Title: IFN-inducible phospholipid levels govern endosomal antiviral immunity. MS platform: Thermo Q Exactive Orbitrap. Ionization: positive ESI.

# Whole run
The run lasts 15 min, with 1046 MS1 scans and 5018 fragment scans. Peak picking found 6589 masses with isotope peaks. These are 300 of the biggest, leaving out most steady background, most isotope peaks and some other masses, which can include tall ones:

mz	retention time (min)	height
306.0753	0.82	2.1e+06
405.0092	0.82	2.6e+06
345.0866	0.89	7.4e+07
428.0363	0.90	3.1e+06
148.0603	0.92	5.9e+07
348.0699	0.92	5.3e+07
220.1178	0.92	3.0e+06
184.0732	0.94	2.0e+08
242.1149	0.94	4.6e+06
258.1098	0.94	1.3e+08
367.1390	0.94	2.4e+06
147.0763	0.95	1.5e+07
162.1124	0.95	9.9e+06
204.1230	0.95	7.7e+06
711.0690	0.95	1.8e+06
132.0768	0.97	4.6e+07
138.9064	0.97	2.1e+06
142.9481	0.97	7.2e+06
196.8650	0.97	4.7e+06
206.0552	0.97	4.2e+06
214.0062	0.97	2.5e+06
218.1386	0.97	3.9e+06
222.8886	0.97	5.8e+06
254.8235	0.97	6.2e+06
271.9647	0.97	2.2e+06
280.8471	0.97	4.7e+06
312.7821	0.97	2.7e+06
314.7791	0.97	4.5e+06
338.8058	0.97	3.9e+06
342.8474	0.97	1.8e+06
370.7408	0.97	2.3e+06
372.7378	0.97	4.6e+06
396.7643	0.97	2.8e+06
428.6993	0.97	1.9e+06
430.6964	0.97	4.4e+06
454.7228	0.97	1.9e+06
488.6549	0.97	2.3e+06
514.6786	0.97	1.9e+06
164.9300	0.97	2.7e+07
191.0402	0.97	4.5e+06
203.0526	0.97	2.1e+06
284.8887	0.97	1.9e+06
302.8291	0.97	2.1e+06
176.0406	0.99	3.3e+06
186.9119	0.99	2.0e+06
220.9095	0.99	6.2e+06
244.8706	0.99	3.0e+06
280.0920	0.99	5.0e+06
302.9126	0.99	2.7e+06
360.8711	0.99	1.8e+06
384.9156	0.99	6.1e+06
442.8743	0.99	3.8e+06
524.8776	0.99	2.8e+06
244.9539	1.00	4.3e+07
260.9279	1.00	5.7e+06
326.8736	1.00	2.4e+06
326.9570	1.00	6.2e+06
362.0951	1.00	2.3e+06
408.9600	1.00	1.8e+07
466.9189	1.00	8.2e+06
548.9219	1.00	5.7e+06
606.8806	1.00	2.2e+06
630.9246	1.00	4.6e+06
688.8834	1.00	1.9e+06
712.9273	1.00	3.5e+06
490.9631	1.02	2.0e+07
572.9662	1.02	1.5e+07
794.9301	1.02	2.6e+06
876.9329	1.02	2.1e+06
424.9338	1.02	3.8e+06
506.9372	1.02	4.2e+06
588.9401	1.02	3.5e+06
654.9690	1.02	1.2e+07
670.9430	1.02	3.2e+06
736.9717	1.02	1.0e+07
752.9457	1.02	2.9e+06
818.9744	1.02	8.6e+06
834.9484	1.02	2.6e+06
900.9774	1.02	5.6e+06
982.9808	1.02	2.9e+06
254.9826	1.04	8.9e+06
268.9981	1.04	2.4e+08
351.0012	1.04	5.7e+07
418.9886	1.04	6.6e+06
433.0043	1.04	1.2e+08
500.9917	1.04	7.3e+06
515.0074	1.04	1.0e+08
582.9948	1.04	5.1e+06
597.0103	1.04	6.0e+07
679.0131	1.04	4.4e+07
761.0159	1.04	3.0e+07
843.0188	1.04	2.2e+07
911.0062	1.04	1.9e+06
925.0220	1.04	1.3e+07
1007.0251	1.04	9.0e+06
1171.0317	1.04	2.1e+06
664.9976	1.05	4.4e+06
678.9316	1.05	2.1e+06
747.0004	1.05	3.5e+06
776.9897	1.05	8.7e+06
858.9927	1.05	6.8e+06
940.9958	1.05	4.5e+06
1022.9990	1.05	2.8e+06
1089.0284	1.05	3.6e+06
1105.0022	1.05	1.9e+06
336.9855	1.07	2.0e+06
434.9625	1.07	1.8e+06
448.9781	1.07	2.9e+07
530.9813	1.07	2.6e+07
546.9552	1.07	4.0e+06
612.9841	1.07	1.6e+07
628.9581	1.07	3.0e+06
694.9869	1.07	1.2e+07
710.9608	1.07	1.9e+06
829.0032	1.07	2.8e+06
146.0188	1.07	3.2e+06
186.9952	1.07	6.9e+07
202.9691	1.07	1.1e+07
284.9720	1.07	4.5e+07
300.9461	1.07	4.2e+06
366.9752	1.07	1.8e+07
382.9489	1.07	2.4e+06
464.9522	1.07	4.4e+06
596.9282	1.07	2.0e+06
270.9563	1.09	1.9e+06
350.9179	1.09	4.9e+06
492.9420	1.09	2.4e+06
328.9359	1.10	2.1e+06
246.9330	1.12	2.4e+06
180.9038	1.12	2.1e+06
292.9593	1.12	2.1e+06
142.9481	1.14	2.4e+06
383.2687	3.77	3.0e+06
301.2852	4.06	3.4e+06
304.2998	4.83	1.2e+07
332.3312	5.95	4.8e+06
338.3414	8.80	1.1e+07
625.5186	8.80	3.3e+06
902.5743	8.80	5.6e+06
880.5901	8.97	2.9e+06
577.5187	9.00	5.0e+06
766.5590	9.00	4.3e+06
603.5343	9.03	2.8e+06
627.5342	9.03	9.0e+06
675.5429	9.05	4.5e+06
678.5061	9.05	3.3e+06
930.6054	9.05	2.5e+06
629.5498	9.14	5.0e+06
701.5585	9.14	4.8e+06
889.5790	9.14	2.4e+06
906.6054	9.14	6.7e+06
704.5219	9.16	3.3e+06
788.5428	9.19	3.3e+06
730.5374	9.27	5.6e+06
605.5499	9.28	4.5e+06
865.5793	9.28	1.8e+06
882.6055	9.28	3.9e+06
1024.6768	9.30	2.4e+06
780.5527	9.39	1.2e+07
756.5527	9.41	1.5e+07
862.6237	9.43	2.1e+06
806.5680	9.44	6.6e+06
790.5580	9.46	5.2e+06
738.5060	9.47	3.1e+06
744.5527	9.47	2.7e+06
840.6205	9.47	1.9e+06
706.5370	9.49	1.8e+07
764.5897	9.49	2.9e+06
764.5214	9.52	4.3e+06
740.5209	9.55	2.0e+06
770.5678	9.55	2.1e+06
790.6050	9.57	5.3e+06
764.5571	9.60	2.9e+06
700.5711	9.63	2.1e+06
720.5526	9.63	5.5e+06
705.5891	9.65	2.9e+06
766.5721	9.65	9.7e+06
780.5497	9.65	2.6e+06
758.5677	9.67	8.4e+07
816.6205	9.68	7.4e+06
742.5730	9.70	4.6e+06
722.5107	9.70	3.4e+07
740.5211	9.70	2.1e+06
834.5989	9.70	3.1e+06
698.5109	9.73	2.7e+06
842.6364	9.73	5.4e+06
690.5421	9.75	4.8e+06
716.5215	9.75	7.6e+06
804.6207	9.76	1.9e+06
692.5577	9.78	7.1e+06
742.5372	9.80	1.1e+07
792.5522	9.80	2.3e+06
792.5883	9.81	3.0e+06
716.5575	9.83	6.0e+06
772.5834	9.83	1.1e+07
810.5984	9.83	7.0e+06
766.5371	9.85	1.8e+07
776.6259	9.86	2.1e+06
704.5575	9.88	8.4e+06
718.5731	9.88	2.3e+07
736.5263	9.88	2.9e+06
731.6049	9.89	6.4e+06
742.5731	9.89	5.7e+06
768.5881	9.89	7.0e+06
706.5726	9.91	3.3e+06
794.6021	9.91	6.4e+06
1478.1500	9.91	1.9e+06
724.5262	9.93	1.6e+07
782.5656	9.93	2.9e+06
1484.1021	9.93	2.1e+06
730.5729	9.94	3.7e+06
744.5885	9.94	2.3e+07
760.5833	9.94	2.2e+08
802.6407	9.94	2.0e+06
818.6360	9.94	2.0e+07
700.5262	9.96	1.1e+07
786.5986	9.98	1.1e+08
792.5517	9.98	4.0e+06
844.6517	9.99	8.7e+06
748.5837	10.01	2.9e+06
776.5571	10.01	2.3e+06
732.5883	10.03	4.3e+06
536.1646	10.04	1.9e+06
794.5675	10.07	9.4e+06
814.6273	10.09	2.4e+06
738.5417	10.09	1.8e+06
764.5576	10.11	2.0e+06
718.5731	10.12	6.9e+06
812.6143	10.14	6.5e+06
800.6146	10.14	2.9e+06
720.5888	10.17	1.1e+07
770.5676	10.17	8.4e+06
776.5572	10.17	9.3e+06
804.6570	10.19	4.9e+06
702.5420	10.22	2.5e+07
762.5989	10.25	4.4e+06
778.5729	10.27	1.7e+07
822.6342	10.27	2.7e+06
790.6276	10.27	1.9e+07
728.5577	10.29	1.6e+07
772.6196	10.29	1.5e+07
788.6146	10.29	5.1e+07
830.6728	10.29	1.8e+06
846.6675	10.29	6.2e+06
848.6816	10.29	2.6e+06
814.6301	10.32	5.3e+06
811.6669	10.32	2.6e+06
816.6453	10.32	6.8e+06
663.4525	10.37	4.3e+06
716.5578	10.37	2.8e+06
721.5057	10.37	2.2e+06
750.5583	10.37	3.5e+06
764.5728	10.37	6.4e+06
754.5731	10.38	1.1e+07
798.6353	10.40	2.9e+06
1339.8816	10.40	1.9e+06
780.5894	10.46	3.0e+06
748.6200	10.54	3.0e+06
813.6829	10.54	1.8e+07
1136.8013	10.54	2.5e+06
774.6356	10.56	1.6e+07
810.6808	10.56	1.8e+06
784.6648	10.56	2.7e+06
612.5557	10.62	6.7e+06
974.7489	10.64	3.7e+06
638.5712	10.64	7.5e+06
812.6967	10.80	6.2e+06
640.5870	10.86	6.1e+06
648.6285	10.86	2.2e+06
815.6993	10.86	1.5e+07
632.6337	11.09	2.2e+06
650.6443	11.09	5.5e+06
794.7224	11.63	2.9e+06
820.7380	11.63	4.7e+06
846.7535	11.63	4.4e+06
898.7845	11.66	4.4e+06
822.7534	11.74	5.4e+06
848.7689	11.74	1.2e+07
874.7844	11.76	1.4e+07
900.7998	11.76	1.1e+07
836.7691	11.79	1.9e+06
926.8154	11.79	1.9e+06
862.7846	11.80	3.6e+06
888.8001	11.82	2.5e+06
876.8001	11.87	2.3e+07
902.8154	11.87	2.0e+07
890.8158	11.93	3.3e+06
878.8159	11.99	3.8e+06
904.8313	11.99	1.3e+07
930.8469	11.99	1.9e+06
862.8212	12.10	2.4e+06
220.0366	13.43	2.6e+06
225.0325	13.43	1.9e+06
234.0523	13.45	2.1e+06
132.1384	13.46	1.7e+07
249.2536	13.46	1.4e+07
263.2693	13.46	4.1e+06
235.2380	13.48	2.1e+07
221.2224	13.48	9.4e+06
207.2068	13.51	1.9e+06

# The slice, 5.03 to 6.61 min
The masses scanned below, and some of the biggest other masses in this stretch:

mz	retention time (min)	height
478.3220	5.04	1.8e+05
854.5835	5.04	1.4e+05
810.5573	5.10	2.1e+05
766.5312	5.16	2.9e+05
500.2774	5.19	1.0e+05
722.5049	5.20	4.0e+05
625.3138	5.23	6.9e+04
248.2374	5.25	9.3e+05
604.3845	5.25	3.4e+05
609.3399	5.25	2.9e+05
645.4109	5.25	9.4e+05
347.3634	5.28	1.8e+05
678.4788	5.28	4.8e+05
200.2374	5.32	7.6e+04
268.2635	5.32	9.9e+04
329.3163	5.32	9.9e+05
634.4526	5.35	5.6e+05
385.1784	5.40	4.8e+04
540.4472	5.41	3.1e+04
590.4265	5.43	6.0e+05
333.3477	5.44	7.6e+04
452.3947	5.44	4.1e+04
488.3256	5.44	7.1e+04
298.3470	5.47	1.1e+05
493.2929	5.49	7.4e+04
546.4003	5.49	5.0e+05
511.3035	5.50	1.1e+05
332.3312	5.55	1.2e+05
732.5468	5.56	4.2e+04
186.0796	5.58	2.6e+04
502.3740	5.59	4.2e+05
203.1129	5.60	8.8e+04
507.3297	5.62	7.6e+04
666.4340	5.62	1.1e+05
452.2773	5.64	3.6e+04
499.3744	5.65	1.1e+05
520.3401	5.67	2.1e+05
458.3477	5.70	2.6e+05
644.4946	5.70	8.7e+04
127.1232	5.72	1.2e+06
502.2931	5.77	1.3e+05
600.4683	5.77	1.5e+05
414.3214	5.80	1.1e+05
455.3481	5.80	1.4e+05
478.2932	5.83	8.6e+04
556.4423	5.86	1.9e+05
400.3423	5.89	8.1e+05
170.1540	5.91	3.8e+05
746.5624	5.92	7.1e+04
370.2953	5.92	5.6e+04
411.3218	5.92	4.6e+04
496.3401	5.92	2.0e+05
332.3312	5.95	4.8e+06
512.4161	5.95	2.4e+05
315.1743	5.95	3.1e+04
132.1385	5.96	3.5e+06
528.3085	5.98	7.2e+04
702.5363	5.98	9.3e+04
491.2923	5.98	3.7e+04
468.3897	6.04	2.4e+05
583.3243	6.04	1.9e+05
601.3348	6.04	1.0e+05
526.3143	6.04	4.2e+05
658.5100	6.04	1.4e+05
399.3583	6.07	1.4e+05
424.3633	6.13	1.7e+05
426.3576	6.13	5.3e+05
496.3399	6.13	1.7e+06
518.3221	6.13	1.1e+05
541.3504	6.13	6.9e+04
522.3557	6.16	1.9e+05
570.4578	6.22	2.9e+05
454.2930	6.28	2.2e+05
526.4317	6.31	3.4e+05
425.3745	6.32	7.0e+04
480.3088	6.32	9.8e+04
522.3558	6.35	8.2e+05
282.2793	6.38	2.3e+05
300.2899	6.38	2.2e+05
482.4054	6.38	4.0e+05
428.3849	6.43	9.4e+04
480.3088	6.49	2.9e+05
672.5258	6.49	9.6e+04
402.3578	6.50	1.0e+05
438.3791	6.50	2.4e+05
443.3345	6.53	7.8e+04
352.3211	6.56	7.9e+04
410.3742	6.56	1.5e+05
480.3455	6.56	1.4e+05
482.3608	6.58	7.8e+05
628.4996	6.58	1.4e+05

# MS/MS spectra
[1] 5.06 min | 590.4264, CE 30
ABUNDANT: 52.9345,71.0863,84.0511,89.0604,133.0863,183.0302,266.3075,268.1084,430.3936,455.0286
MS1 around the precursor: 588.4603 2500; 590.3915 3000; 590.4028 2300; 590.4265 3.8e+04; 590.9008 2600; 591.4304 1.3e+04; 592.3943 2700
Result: [M+NH4]+ of C31H56O9; best candidate, uncertain: CCCCCCCCCc1ccc(OCCOCCOCCOCCOCCOCCOCCOCCO)cc1. Estimated probability 0.67.
Structure candidates for C31H56O9 [M+NH4]+, most likely first: CCCCCCCCCc1ccc(OCCOCCOCCOCCOCCOCCOCCOCCO)cc1: 67%; something else: 33%
Fragment ions: 71.0863 = C5H11+; 183.0302 = C8H7O5+

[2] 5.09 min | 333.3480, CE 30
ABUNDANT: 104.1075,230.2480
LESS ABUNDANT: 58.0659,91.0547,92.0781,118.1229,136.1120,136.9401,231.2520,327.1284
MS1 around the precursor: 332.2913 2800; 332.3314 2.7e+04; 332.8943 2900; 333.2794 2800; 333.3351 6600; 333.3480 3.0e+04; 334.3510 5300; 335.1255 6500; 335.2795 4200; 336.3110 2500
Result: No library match. No confident formula. By mass alone: 118.1229 C6H16NO+, 104.1075 C5H14NO+, 91.0547 C7H7+, 58.0659 C3H8N+.

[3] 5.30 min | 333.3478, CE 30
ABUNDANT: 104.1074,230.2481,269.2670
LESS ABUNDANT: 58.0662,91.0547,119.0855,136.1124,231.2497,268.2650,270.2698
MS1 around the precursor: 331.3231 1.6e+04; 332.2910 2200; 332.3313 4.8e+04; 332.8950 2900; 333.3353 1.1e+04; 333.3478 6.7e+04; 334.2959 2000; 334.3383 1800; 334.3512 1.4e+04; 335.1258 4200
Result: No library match. No confident formula. By mass alone: 119.0855 C9H11+, 104.1074 C5H14NO+, 91.0547 C7H7+.

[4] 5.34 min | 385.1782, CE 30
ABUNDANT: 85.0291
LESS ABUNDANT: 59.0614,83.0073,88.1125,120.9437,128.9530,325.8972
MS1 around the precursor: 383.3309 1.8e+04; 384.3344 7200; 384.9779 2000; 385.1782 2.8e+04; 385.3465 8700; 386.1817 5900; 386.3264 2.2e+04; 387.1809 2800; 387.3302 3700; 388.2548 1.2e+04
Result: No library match. No confident formula. By mass alone: 88.1125 C5H14N+, 85.0291 C4H5O2+.

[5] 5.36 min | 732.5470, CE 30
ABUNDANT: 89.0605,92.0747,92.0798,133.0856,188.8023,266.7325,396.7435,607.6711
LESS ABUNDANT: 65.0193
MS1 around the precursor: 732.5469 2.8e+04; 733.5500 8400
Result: [M+NH4]+ of C36H74O13; a weak lead is CCCCCCCCCCCCOCCOCCOCCOCCOCCOCCOCCOCCOCCOCCOCCOCCO or something close to it. Some main peaks are unassigned, so the spectrum may be mixed.

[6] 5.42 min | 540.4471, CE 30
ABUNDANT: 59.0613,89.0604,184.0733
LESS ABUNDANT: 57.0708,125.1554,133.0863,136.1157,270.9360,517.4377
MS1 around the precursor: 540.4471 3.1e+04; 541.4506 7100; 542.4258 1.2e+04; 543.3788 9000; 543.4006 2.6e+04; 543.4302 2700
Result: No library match. No confident formula. By mass alone: 133.0863 C6H13O3+, 89.0604 C4H9O2+, 59.0613 C2H7N2+, 57.0708 C4H9+.

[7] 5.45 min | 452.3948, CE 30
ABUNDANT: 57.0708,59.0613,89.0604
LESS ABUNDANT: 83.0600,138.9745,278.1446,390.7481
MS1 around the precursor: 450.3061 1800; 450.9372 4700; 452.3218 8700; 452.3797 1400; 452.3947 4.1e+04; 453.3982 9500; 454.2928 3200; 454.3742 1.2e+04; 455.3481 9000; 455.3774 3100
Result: Ion formula probably C24H54NO6+. This spectrum alone may not be enough to confirm it. Some main peaks are unassigned, so the spectrum may be mixed.

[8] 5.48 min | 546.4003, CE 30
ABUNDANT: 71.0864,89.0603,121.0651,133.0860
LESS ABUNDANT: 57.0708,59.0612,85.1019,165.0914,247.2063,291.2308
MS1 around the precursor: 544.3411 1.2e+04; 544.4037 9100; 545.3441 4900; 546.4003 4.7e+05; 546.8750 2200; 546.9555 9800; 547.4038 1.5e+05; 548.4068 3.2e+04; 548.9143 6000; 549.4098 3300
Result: Ion C29H56NO8+, likely [M+NH4]+ of C29H52O8; structure open. Estimated probability 0.97.
Structure candidates for C29H52O8 [M+NH4]+, most likely first: CCCCCCCCCc1ccc(OCCOCCOCCOCCOCCOCCOCCO)cc1: 49%; CCCCCCC(C)(C)c1ccc(OCCOCCOCCOCCOCCOCCOCCO)cc1: 6%; CCC(C)CCC(CC)c1ccc(OCCOCCOCCOCCOCCOCCOCCO)cc1: 5%; CC(C)CCCCCCc1ccc(OCCOCCOCCOCCOCCOCCOCCO)cc1: 3%; something else: 37%
Fragment ions: 57.0708 = C4H9+; 71.0864 = C5H11+; 85.1019 = C6H13+; 121.0651 = C8H9O+; 165.0914 = C10H13O2+; 247.2063 = C17H27O+

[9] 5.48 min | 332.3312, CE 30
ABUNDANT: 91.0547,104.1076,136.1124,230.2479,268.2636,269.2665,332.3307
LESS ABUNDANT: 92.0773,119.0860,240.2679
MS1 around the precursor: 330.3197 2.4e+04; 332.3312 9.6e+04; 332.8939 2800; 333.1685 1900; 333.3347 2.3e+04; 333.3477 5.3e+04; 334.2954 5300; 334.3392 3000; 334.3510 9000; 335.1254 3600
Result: Ion formula probably C23H42N+. This spectrum alone may not be enough to confirm it. Some main peaks are unassigned, so the spectrum may be mixed.

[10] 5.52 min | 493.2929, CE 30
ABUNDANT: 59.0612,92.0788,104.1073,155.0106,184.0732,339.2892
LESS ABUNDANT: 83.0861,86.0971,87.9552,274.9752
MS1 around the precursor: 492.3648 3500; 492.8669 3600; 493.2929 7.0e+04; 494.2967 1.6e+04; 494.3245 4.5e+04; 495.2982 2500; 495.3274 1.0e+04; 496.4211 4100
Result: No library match. No confident formula. By mass alone: 104.1073 C5H14NO+, 86.0971 C5H12N+, 83.0861 C6H11+, 59.0612 C2H7N2+.

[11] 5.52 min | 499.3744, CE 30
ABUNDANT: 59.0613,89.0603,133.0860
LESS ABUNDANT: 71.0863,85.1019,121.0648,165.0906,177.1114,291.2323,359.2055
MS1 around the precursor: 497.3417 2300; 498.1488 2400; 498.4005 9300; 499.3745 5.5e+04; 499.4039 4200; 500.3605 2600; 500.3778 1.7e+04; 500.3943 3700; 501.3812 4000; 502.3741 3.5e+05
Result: Ion formula probably C27H51N2O6+. Another ion of the same compound would help confirm this. Estimated probability 0.76.
Fragment ions: 59.0613 = C2H7N2+; 71.0863 = C5H11+; 85.1019 = C6H13+; 121.0648 = C8H9O+; 291.2323 = C19H31O2+

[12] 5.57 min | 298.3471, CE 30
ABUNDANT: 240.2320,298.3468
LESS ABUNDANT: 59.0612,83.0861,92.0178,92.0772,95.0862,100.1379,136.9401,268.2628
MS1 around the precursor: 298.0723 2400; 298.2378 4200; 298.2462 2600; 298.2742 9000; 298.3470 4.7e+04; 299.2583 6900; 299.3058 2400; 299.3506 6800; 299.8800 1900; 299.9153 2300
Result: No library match. No confident formula. By mass alone: 95.0862 C7H11+, 83.0861 C6H11+, 59.0612 C2H7N2+.

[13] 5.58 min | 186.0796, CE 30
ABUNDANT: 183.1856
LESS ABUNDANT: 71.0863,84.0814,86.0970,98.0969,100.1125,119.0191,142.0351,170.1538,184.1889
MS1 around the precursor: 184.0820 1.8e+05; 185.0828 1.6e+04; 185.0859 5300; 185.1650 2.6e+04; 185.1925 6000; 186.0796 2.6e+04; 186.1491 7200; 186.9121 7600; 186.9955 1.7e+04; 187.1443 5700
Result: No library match. No confident formula. By mass alone: 98.0969 C6H12N+, 84.0814 C5H10N+, 71.0863 C5H11+. The spectrum may be mixed.

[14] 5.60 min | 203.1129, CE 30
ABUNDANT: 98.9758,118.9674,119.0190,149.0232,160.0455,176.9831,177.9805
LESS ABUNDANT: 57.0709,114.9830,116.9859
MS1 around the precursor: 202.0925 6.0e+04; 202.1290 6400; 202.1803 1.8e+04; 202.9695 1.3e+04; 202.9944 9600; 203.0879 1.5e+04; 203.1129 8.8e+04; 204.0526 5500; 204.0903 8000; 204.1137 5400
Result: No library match. No confident formula.

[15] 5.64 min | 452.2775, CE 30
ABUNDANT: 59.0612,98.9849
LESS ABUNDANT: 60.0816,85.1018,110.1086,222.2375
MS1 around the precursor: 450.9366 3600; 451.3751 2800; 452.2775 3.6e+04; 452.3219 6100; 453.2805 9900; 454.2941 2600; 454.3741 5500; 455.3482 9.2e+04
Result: Ion formula probably C23H43KNO5+. Another ion of the same compound would help confirm this. Some main peaks are unassigned, so the spectrum may be mixed.

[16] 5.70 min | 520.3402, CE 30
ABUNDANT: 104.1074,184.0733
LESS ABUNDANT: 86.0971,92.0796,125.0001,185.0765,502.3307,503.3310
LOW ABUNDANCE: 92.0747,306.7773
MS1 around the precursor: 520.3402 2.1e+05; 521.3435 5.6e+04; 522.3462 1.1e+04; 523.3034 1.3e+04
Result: [M+H]+ of LPC 18:2, C26H50NO7P (rule-based lipid annotation). The chain is known only by its carbons and double bonds.
Fragment ions: 86.0971 = C5H12N+; 104.1074 = C5H14NO+; 125.0001 = C2H6O4P+; 184.0733 = C5H15NO4P+; 502.3307 = C26H49NO6P+

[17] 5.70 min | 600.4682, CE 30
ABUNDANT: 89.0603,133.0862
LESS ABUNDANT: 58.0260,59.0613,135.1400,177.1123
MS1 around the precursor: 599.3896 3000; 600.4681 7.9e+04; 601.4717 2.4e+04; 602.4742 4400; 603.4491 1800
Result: Likely Polidocanol, CCCCCCCCCCCCOCCOCCOCCOCCOCCOCCOCCOCCOCCO or a close isomer (C30H62O10, [M+NH4]+). Estimated probability 0.86.
Fragment ions: 89.0603 = C4H9O2+; 133.0862 = C6H13O3+; 177.1123 = C8H17O4+

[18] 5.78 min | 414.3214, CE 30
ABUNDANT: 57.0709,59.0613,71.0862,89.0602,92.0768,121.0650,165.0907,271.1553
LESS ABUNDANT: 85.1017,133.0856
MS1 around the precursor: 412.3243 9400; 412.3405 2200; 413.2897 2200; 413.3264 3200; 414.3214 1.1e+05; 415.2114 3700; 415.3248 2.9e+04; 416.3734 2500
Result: Ion formula probably C23H44NO5+. This spectrum alone may not be enough to confirm it. Estimated probability 0.82.
Fragment ions: 57.0709 = C4H9+; 71.0862 = C5H11+; 85.1017 = C6H13+; 121.0650 = C8H9O+; 165.0907 = C10H13O2+; 271.1553 = C14H23O5+

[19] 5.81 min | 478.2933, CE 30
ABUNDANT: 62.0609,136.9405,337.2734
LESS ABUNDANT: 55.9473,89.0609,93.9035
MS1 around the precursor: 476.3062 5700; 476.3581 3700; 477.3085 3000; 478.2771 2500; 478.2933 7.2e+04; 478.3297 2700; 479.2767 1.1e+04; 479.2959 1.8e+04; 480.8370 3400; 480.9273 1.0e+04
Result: [M+H]+ of LPE 18:2, C23H44NO7P (rule-based lipid annotation).
Fragment ions: 62.0609 = C2H8NO+; 89.0609 = C4H9O2+

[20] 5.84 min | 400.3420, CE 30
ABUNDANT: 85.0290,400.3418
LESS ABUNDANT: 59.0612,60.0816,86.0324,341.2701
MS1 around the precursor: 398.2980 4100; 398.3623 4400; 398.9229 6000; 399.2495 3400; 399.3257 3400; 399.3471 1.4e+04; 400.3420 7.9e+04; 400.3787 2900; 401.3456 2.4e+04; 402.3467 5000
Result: Ion formula C23H46NO4+; adduct and structure open. Estimated probability 1.00.
Fragment ions: 60.0816 = C3H10N+; 85.0290 = C4H5O2+; 341.2701 = C20H37O4+; 400.3418 = precursor

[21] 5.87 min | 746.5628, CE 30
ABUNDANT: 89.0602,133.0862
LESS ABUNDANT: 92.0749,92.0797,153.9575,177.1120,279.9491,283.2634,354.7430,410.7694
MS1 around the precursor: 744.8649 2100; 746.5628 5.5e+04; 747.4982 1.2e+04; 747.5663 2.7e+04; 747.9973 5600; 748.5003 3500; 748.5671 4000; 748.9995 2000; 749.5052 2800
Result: Ion formula probably C37H80NO13+. A better scan would help confirm this. Estimated probability 0.72.
Structure candidates for C37H76O13 [M+NH4]+, most likely first: CCCCCCCCCCCCCOCCOCCOCCOCCOCCOCCOCCOCCOCCOCCOCCOCCO: 13%; something else: 87%
Fragment ions: 89.0602 = C4H9O2+; 133.0862 = C6H13O3+; 177.1120 = C8H17O4+; 283.2634 = C18H35O2+

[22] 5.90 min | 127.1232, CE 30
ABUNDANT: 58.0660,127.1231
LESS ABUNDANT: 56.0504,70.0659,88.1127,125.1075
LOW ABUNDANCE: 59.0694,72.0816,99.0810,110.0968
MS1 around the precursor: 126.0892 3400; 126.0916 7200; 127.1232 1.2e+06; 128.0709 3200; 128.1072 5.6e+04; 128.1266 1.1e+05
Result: Ion formula C7H15N2+; adduct and structure open. Estimated probability 0.97.
Fragment ions: 56.0504 = C3H6N+; 58.0660 = C3H8N+; 70.0659 = C4H8N+; 72.0816 = C4H10N+; 88.1127 = C5H14N+; 110.0968 = C7H12N+; 127.1231 = precursor

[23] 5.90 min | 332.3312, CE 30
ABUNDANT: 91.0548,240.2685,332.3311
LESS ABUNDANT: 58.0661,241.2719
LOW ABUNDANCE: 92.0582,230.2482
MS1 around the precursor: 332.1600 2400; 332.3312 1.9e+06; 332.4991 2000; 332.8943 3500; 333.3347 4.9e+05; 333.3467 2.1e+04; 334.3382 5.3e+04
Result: Benzyl-dimethyl-tetradecylammonium, CCCCCCCCCCCCCC[N+](C)(C)Cc1ccccc1 or a close isomer (C23H42N, [M]+). Estimated probability 0.97. Class: Benzene and substituted derivatives.
Fragment ions: 58.0661 = C3H8N+; 91.0548 = C7H7+; 240.2685 = C16H34N+; 332.3311 = precursor

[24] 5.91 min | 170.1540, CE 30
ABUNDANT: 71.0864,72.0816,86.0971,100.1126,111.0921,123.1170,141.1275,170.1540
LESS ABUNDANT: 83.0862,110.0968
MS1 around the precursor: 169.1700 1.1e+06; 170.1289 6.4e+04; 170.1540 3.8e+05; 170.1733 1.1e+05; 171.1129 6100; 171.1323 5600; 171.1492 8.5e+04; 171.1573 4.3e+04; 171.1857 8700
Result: Ion formula C10H20NO+; adduct and structure open. Estimated probability 0.97.
Fragment ions: 71.0864 = C5H11+; 72.0816 = C4H10N+; 83.0862 = C6H11+; 86.0971 = C5H12N+; 100.1126 = C6H14N+; 110.0968 = C7H12N+; 123.1170 = C9H15+; 141.1275 = C9H17O+; 170.1540 = precursor

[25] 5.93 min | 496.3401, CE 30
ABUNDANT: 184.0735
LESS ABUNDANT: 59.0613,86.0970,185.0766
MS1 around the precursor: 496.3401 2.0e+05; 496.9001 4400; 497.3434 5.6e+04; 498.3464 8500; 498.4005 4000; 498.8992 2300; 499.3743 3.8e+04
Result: Level 3: LPC 16:0 | C24H50NO7P | [M+H]+.
Fragment ions: 86.0970 = C5H12N+; 184.0735 = C5H15NO4P+

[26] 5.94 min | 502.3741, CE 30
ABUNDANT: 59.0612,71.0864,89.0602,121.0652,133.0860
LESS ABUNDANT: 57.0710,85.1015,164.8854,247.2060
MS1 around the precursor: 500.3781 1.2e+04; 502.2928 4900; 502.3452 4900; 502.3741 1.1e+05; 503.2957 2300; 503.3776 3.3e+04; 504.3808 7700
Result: Ion C27H52NO7+, likely [M+NH4]+ of C27H48O7; structure open. Estimated probability 0.96. Class: Phenol ethers.
Structure candidates for C27H48O7 [M+NH4]+, most likely first: CCCCCCCCCc1ccc(OCCOCCOCCOCCOCCOCCO)cc1: 50%; CCCCCCC(C)(C)c1ccc(OCCOCCOCCOCCOCCOCCO)cc1: 7%; something else: 43%
Fragment ions: 57.0710 = C4H9+; 71.0864 = C5H11+; 85.1015 = C6H13+; 121.0652 = C8H9O+; 247.2060 = C17H27O+

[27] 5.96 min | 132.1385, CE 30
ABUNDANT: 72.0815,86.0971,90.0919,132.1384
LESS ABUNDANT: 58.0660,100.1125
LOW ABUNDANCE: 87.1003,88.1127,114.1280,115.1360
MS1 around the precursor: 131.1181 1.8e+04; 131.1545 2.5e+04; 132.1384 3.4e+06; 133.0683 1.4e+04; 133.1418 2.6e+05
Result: Ion formula C7H18NO+; adduct and structure open. Estimated probability 1.00. Class: Organonitrogen compounds.
Fragment ions: 58.0660 = C3H8N+; 72.0815 = C4H10N+; 86.0971 = C5H12N+; 88.1127 = C5H14N+; 90.0919 = C4H12NO+; 100.1125 = C6H14N+; 114.1280 = C7H16N+; 132.1384 = precursor

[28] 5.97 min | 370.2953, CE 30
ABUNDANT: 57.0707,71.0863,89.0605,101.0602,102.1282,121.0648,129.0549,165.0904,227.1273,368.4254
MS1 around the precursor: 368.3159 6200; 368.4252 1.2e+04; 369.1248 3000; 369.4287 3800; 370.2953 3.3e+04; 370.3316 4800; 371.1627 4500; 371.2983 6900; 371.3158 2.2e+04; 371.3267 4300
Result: Ion formula C21H40NO4+; adduct and structure open. Estimated probability 0.99.
Fragment ions: 57.0707 = C4H9+; 71.0863 = C5H11+; 101.0602 = C5H9O2+; 121.0648 = C8H9O+; 129.0549 = C6H9O3+

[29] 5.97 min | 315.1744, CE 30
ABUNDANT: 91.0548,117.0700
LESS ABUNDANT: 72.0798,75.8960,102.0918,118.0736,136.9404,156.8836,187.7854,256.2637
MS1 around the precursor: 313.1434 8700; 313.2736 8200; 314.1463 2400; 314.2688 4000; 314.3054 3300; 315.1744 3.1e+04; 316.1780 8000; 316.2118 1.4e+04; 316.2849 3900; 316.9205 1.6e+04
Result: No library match. No confident formula. By mass alone: 117.0700 C9H9+, 102.0918 C5H12NO+, 91.0548 C7H7+.

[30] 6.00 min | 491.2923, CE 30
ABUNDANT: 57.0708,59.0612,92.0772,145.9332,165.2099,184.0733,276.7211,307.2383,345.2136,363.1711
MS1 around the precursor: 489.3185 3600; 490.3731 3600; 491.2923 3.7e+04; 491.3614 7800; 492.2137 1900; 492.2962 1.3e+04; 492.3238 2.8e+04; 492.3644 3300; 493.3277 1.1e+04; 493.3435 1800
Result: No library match. No confident formula. By mass alone: 59.0612 C2H7N2+, 57.0708 C4H9+.

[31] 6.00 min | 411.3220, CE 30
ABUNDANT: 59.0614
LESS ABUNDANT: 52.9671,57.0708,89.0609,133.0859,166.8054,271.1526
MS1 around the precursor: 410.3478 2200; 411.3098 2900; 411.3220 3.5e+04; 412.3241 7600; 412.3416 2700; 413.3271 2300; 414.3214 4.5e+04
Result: Ion formula C23H43N2O4+; adduct and structure open. Another ion of the same compound would help confirm this. Estimated probability 0.95.
Fragment ions: 57.0708 = C4H9+; 59.0614 = C2H7N2+

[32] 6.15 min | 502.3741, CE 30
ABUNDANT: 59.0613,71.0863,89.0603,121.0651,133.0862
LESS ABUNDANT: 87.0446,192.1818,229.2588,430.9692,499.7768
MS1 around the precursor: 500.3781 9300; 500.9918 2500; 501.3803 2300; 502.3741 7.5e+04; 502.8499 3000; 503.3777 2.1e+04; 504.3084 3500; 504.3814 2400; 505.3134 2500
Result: Ion C27H52NO7+, likely [M+NH4]+ of C27H48O7; structure open. Estimated probability 0.92.
Structure candidates for C27H48O7 [M+NH4]+, most likely first: CCCCCCCCCc1ccc(OCCOCCOCCOCCOCCOCCO)cc1: 50%; CCCCCCC(C)(C)c1ccc(OCCOCCOCCOCCOCCOCCO)cc1: 7%; something else: 43%
Fragment ions: 71.0863 = C5H11+; 87.0446 = C4H7O2+; 121.0651 = C8H9O+

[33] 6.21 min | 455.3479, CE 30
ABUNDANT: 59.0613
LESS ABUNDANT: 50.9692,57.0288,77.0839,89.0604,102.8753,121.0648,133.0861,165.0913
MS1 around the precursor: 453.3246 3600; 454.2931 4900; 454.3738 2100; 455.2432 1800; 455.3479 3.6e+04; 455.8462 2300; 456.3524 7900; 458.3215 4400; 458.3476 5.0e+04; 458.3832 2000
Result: Ion formula probably C25H47N2O5+. Another ion of the same compound would help confirm this. Estimated probability 0.81.
Fragment ions: 59.0613 = C2H7N2+; 121.0648 = C8H9O+; 165.0913 = C10H13O2+

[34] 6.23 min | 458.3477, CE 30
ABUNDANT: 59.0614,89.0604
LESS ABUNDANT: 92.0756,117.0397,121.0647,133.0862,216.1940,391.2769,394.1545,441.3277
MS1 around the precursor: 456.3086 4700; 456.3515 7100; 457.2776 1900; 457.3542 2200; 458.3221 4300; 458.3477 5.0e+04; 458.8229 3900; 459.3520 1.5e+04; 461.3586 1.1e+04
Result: Ion formula probably C25H48NO6+.

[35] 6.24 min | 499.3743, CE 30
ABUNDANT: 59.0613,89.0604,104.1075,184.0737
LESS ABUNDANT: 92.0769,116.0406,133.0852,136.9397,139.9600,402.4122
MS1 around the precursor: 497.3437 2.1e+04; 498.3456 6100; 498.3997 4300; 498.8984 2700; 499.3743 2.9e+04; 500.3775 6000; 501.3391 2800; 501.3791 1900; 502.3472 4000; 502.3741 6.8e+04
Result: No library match. No confident formula. By mass alone: 104.1075 C5H14NO+, 89.0604 C4H9O2+, 59.0613 C2H7N2+.

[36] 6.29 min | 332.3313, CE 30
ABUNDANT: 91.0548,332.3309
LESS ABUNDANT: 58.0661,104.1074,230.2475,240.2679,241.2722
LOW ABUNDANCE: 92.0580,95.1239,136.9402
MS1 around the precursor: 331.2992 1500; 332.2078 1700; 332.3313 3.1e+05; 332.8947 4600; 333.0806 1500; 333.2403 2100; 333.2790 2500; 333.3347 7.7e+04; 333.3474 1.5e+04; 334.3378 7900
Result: Likely Benzyl-dimethyl-tetradecylammonium, CCCCCCCCCCCCCC[N+](C)(C)Cc1ccccc1 or a close isomer (C23H42N, [M]+). Estimated probability 0.88. Class: Benzene and substituted derivatives. A better scan would help confirm this.
Fragment ions: 58.0661 = C3H8N+; 91.0548 = C7H7+; 332.3309 = precursor

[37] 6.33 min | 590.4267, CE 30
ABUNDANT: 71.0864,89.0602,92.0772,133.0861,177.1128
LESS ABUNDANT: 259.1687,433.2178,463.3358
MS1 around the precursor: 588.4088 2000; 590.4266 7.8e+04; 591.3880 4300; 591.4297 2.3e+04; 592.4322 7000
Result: [M+NH4]+ of C31H56O9; a weak lead is CCCCCCCCCc1ccc(OCCOCCOCCOCCOCCOCCOCCOCCO)cc1 or something close to it. Estimated probability 0.50.
Structure candidates for C31H56O9 [M+NH4]+, most likely first: CCCCCCCCCc1ccc(OCCOCCOCCOCCOCCOCCOCCOCCO)cc1: 43%; something else: 57%
Fragment ions: 71.0864 = C5H11+

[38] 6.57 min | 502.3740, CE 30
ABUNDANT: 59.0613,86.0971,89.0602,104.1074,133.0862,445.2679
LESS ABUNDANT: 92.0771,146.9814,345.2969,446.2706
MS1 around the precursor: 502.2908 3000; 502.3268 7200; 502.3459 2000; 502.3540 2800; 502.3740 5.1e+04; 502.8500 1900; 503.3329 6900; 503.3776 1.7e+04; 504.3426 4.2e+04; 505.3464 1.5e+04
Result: Ion formula probably C27H52NO7+. A better scan would help confirm this. Estimated probability 0.79.

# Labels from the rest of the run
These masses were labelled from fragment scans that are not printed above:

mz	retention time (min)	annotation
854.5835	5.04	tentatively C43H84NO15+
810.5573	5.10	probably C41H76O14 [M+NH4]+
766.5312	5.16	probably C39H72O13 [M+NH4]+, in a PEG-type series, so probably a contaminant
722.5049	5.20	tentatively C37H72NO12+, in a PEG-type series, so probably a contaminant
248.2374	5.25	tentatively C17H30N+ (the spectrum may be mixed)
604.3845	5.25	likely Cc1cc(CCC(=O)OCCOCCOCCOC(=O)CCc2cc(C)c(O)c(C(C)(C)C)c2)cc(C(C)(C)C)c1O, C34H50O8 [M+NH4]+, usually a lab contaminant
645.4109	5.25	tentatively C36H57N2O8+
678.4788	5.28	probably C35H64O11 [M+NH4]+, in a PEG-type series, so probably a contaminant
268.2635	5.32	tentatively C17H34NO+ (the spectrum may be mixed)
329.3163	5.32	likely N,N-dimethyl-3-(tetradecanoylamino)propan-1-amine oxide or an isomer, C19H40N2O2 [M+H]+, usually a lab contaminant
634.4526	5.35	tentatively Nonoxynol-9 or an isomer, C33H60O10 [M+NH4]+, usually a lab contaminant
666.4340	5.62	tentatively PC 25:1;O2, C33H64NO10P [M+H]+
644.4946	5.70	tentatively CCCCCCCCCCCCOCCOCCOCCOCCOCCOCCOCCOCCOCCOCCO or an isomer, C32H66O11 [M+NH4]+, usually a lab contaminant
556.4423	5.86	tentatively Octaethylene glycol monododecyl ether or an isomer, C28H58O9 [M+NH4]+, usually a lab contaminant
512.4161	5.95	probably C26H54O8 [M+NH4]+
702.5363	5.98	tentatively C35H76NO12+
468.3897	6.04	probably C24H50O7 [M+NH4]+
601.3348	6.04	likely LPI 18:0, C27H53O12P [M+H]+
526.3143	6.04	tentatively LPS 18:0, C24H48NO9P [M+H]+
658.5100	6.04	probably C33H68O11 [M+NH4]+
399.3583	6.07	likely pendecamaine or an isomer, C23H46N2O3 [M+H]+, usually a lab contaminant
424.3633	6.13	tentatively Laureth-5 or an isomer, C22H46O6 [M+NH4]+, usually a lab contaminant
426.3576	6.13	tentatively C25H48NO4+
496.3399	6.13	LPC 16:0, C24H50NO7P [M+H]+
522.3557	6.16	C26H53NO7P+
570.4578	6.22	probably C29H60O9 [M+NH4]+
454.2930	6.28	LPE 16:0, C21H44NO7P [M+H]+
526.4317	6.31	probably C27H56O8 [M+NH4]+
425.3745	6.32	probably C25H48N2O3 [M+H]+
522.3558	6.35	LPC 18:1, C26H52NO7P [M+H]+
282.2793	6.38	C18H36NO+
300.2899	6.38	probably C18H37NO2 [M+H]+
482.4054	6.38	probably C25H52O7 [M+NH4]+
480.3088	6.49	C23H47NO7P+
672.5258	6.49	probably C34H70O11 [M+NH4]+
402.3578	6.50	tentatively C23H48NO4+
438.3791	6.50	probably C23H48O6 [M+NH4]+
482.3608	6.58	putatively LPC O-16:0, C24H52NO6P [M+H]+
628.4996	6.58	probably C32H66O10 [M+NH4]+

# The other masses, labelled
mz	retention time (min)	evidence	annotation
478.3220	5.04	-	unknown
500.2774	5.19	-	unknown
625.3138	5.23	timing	probably [M+K]+ of the molecule that gives 604.3845 (C34H50O8), usually a lab contaminant
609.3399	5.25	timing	probably [M+Na]+ of the molecule that gives 604.3845 (C34H50O8), usually a lab contaminant
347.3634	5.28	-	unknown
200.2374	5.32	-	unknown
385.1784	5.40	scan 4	unknown
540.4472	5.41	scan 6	unknown
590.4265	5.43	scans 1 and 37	tentatively CCCCCCCCCc1ccc(OCCOCCOCCOCCOCCOCCOCCOCCO)cc1, C31H56O9 [M+NH4]+, usually a lab contaminant
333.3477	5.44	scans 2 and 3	unknown
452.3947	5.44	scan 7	tentatively C24H54NO6+ (the spectrum may be mixed)
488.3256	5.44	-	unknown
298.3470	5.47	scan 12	unknown
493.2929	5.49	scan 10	unknown
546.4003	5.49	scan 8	probably C29H52O8 [M+NH4]+, in a PEG-type series, so probably a contaminant
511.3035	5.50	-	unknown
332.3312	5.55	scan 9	tentatively C23H42N+ (the spectrum may be mixed)
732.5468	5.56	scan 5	tentatively CCCCCCCCCCCCOCCOCCOCCOCCOCCOCCOCCOCCOCCOCCOCCOCCO or an isomer, C36H74O13 [M+NH4]+ (the spectrum may be mixed), usually a lab contaminant
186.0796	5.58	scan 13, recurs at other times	unknown (perhaps background, or a peak's tail)
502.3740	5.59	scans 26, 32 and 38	probably C27H48O7 [M+NH4]+, in a PEG-type series, so probably a contaminant
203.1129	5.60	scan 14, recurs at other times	unknown (perhaps background, or a peak's tail)
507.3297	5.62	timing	probably [M+Na]+ of the molecule that gives 502.3740 (C27H48O7), in a PEG-type series, so probably a contaminant
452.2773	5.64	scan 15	tentatively C23H43KNO5+ (the spectrum may be mixed)
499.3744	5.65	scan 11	tentatively C27H51N2O6+
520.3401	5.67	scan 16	LPC 18:2, C26H50NO7P [M+H]+
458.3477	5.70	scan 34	tentatively C25H48NO6+, in a PEG-type series, so probably a contaminant
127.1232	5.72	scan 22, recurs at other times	C7H15N2+ (perhaps background, or a peak's tail)
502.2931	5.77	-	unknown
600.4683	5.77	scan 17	likely Polidocanol or an isomer, C30H62O10 [M+NH4]+, usually a lab contaminant
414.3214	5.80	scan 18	tentatively C23H44NO5+
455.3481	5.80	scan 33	tentatively C25H47N2O5+
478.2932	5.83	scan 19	LPE 18:2, C23H44NO7P [M+H]+
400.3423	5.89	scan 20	C23H46NO4+
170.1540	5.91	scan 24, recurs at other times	C10H20NO+ (perhaps background, or a peak's tail)
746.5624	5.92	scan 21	tentatively C37H80NO13+
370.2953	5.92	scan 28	C21H40NO4+
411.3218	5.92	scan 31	probably C23H43N2O4+
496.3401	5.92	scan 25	LPC 16:0, C24H50NO7P [M+H]+
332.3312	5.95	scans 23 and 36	Benzyl-dimethyl-tetradecylammonium or an isomer, C23H42N [M]+, usually a lab contaminant
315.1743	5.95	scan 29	unknown
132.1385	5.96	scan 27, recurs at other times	C7H18NO+ (perhaps background, or a peak's tail)
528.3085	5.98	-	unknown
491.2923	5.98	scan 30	unknown
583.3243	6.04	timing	probably [M+H-H2O]+ of the molecule that gives 601.3348 (likely LPI 18:0)
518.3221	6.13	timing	probably [M+Na]+ of the molecule that gives 496.3399 (LPC 16:0)
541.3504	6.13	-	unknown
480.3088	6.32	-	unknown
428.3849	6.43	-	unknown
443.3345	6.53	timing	probably [M+Na]+ of the molecule that gives 438.3791 (C23H48O6)
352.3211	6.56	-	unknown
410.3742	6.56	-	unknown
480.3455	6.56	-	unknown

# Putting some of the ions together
- At 5.25 min, 3 masses probably come from one molecule, likely Cc1cc(CCC(=O)OCCOCCOCCOC(=O)CCc2cc(C)c(O)c(C(C)(C)C)c2)cc(C(C)(C)C)c1O (C34H50O8), usually a lab contaminant: 604.3845 [M+NH4]+, 609.3399 [M+Na]+ and 625.3138 [M+K]+.
- At 5.59 min, 2 masses probably come from one molecule, C27H48O7, in a PEG-type series, so probably a contaminant: 502.3740 [M+NH4]+ and 507.3297 [M+Na]+.
- At 6.04 min, 2 masses probably come from one molecule, likely LPI 18:0 (C27H53O12P): 601.3348 [M+H]+ and 583.3243 [M+H-H2O]+.
- At 6.13 min, 2 masses probably come from one molecule, LPC 16:0 (C24H50NO7P): 496.3399 [M+H]+ and 518.3221 [M+Na]+.
- At 6.50 min, 2 masses probably come from one molecule, C23H48O6: 438.3791 [M+NH4]+ and 443.3345 [M+Na]+.